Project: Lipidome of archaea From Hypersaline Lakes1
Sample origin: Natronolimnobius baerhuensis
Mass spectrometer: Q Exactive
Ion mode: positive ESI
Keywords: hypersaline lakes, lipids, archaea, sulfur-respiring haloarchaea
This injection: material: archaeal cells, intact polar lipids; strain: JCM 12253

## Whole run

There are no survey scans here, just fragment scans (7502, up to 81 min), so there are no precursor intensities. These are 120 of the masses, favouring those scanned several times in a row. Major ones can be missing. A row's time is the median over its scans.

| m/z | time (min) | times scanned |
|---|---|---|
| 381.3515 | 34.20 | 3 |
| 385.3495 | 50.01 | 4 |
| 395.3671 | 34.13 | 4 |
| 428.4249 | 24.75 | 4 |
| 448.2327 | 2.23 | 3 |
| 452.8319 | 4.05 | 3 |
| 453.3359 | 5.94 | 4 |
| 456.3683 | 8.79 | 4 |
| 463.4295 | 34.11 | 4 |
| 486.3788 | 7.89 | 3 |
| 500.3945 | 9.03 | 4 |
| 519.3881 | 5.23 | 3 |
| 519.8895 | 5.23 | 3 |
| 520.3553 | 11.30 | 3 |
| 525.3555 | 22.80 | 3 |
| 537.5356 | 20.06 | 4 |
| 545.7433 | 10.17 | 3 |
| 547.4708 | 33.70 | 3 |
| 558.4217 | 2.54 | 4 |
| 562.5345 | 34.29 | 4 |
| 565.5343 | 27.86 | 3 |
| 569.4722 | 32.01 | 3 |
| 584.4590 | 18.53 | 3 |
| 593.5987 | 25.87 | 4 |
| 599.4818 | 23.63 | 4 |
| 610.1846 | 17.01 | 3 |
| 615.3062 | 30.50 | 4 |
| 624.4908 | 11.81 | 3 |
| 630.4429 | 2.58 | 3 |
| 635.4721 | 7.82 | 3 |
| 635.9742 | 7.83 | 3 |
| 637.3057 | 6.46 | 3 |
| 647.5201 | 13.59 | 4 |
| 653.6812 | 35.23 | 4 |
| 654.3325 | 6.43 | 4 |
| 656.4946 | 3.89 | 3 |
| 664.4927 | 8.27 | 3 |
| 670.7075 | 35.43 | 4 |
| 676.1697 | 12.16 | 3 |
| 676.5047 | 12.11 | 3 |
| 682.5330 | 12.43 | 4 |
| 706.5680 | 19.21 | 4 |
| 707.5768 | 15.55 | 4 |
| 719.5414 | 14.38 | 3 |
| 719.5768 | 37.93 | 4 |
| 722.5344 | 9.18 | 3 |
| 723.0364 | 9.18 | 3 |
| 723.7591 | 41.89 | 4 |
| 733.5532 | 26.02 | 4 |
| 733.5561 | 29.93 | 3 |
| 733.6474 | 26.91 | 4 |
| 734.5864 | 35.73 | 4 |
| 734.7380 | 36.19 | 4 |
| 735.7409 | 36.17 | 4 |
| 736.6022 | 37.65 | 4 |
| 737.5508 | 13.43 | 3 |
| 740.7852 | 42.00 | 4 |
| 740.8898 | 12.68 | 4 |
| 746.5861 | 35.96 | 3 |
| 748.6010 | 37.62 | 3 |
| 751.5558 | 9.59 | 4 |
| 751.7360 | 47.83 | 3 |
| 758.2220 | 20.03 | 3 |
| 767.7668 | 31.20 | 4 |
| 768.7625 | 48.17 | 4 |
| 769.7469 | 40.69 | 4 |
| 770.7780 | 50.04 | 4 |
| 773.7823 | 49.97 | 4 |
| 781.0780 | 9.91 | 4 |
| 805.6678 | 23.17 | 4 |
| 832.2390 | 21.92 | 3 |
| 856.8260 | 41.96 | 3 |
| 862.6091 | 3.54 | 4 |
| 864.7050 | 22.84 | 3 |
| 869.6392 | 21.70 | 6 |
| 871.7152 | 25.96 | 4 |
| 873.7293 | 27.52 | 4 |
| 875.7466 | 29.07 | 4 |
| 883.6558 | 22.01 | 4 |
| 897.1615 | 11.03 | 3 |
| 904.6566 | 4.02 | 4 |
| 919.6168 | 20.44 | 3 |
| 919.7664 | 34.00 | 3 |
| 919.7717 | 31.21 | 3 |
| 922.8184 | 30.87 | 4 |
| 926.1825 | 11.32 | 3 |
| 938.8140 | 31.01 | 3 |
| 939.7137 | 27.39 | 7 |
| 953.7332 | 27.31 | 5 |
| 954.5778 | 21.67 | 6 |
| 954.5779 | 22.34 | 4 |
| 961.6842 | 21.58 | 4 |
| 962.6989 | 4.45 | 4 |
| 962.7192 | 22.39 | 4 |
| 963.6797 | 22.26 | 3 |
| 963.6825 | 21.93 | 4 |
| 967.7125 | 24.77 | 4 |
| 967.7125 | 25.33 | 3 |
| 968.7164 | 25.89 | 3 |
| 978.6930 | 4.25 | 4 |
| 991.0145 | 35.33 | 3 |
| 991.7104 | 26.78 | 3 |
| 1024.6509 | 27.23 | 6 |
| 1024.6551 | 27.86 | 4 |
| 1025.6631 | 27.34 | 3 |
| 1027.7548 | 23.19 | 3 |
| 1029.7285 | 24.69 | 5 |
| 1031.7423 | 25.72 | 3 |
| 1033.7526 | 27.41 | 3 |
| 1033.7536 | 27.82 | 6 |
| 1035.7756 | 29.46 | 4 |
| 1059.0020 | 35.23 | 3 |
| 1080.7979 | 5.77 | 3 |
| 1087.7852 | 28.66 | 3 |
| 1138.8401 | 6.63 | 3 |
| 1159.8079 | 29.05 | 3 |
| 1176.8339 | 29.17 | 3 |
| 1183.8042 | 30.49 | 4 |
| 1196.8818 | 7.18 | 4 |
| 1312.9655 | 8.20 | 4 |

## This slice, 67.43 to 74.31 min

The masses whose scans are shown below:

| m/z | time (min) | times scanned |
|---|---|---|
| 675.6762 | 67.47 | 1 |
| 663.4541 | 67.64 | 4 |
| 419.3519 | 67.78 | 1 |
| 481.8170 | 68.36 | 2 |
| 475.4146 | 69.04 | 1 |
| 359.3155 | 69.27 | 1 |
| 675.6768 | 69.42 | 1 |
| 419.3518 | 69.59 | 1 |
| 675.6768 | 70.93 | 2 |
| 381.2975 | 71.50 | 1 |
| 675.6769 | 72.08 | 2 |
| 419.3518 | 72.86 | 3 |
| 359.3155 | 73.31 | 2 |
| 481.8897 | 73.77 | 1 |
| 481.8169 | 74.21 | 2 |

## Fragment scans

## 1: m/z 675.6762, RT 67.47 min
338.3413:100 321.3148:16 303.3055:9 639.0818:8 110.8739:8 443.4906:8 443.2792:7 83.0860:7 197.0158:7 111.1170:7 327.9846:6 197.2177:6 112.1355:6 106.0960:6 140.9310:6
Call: Possibly a dimer of the ion at 338.3413. By mass alone: 111.1170 C8H15+, 83.0860 C6H11+.

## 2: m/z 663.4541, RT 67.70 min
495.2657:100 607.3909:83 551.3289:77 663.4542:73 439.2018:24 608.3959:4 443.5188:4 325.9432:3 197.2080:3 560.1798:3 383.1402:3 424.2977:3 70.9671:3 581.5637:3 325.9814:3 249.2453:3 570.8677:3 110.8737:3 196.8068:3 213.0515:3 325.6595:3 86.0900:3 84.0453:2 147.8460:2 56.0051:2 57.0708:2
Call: The ion is C42H64O4P+. This scan alone may not settle the call.

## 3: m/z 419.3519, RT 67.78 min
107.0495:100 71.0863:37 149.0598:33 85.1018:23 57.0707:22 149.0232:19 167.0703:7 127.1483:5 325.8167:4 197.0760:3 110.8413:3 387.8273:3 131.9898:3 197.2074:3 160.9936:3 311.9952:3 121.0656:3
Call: C27H47O3+; most likely C27H46O3 as [M+H]+. No structure assigned. Likely class: Fatty Acyls.
Structure candidates for C27H46O3 [M+H]+, most likely first:
- octadecyl 3-(4-hydroxyphenyl)propanoate, CCCCCCCCCCCCCCCCCCOC(=O)CCc1ccc(O)cc1 (0.29)
- not listed (0.71)
Annotated peaks:
- 57.0707 C4H9+
- 71.0863 C5H11+
- 85.1018 C6H13+
- 107.0495 C7H7O+
- 127.1483 C9H19+
- 149.0598 C9H9O2+
- 167.0703 C9H11O3+

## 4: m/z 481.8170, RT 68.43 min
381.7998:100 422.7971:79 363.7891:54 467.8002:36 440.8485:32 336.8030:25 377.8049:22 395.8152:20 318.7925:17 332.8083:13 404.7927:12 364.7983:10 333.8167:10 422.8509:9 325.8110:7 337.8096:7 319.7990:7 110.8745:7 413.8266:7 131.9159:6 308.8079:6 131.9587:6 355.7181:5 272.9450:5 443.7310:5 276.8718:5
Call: Likely inorganic or metal-containing ion.

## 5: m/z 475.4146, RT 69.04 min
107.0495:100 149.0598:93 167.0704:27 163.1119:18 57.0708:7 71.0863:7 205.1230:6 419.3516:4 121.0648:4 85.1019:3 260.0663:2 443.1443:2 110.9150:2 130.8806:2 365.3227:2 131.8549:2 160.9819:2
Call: Likely octadecyl 3-(3-tert-butyl-4-hydroxyphenyl)propanoate, CCCCCCCCCCCCCCCCCCOC(=O)CCc1ccc(O)c(C(C)(C)C)c1 or a close isomer (C31H54O3, [M+H]+). Likely class: Fatty Acyls.
Annotated peaks:
- 57.0708 C4H9+
- 71.0863 C5H11+
- 107.0495 C7H7O+
- 149.0598 C9H9O2+
- 163.1119 C11H15O+
- 167.0704 C9H11O3+
- 205.1230 C13H17O2+

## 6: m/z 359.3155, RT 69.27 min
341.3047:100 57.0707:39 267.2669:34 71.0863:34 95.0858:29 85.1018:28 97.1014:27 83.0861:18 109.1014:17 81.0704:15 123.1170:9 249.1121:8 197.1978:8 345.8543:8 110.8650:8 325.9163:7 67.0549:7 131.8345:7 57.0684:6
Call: Likely the lipid MG 18:0 (C21H42O4, [M+H]+).
Annotated peaks:
- 57.0707 C4H9+
- 67.0549 C5H7+
- 71.0863 C5H11+
- 81.0704 C6H9+
- 83.0861 C6H11+
- 85.1018 C6H13+
- 95.0858 C7H11+
- 97.1014 C7H13+
- 109.1014 C8H13+
- 123.1170 C9H15+

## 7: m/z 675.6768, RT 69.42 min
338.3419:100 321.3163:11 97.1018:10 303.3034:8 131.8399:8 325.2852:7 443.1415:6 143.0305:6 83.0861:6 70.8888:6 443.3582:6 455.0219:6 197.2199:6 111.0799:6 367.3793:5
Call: Possibly a dimer of the ion at 338.3419. By mass alone: 97.1018 C7H13+, 83.0861 C6H11+.

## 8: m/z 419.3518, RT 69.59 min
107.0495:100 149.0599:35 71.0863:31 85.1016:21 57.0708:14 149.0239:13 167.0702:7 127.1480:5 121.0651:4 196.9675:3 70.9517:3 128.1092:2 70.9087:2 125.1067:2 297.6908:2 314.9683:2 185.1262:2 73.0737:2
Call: C27H47O3+; most likely C27H46O3 as [M+H]+. No structure assigned. Likely class: Fatty Acyls.
Structure candidates for C27H46O3 [M+H]+, most likely first:
- octadecyl 3-(4-hydroxyphenyl)propanoate, CCCCCCCCCCCCCCCCCCOC(=O)CCc1ccc(O)cc1 (0.29)
- not listed (0.71)
Annotated peaks:
- 57.0708 C4H9+
- 71.0863 C5H11+
- 85.1016 C6H13+
- 107.0495 C7H7O+
- 127.1480 C9H19+
- 149.0599 C9H9O2+
- 167.0702 C9H11O3+

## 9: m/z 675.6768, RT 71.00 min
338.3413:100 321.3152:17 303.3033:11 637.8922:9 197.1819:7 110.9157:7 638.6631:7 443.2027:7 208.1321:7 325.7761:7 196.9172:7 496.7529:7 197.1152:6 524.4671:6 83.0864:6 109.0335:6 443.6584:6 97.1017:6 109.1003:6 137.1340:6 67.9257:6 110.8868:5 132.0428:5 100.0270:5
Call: Ion formula probably C44H87N2O2+.

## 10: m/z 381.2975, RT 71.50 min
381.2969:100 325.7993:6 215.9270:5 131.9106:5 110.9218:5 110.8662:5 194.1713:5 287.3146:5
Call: The ion is C21H42NaO4+. Another ion of the same compound would help confirm this.

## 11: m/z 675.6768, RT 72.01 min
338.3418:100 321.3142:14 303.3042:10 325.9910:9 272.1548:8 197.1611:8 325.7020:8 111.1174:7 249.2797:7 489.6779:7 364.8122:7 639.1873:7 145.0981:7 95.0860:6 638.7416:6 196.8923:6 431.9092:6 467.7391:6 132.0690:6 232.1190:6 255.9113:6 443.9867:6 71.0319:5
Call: Ion formula probably C44H87N2O2+.

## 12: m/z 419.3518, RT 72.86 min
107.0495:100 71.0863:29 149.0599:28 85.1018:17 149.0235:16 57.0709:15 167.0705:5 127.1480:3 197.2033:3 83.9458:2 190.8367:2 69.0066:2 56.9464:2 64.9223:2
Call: C27H47O3+; most likely C27H46O3 as [M+H]+. No structure assigned. Likely class: Fatty Acyls.
Structure candidates for C27H46O3 [M+H]+, most likely first:
- octadecyl 3-(4-hydroxyphenyl)propanoate, CCCCCCCCCCCCCCCCCCOC(=O)CCc1ccc(O)cc1 (0.29)
- not listed (0.71)
Annotated peaks:
- 57.0709 C4H9+
- 71.0863 C5H11+
- 85.1018 C6H13+
- 107.0495 C7H7O+
- 149.0599 C9H9O2+
- 167.0705 C9H11O3+

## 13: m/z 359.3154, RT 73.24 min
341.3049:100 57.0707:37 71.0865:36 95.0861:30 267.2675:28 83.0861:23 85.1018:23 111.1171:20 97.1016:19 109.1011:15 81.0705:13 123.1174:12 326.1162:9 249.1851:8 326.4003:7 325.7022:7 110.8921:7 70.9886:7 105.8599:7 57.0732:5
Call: Likely the lipid MG 18:0 (C21H42O4, [M+H]+).
Annotated peaks:
- 57.0707 C4H9+
- 71.0865 C5H11+
- 81.0705 C6H9+
- 83.0861 C6H11+
- 85.1018 C6H13+
- 95.0861 C7H11+
- 97.1016 C7H13+
- 109.1011 C8H13+
- 111.1171 C8H15+
- 123.1174 C9H15+

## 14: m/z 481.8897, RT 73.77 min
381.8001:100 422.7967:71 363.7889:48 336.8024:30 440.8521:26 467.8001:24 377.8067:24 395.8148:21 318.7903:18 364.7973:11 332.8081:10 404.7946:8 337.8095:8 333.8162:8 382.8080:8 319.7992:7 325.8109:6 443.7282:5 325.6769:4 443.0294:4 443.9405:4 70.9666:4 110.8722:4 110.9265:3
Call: Likely inorganic or metal-containing ion.

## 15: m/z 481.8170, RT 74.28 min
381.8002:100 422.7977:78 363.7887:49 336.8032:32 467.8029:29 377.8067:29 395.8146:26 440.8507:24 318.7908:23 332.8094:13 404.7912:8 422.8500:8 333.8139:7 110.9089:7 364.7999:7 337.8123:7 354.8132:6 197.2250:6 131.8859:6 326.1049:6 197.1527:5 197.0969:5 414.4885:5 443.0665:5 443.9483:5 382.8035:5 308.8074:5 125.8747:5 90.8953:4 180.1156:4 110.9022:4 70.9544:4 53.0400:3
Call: Likely inorganic or metal-containing ion.

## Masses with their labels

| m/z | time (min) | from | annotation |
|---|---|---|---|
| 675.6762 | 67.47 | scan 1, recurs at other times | unknown (perhaps background, or a peak's tail) |
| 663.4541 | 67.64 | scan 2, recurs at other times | probably C42H64O4P+ (perhaps background, or a peak's tail) |
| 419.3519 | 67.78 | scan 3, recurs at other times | probably C27H46O3 [M+H]+ (perhaps background, or a peak's tail) |
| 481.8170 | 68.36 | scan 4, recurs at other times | probably an inorganic or metal-containing ion (perhaps background, or a peak's tail) |
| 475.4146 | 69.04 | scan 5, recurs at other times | likely octadecyl 3-(3-tert-butyl-4-hydroxyphenyl)propanoate or an isomer, C31H54O3 [M+H]+, usually a lab contaminant (perhaps background, or a peak's tail) |
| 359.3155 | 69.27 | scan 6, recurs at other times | likely MG 18:0, C21H42O4 [M+H]+ (perhaps background, or a peak's tail) |
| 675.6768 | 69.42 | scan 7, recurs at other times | unknown (perhaps background, or a peak's tail) |
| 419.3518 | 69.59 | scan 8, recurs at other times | probably C27H46O3 [M+H]+ (perhaps background, or a peak's tail) |
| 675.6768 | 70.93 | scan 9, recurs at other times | tentatively C44H87N2O2+ (perhaps background, or a peak's tail) |
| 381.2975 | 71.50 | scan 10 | probably C21H42NaO4+ |
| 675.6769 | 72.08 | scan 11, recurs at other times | tentatively C44H87N2O2+ (perhaps background, or a peak's tail) |
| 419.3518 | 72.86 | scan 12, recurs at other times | probably C27H46O3 [M+H]+ (perhaps background, or a peak's tail) |
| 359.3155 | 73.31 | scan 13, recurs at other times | likely MG 18:0, C21H42O4 [M+H]+ (perhaps background, or a peak's tail) |
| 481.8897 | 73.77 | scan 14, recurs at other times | probably an inorganic or metal-containing ion (perhaps background, or a peak's tail) |
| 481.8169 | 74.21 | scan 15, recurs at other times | probably an inorganic or metal-containing ion (perhaps background, or a peak's tail) |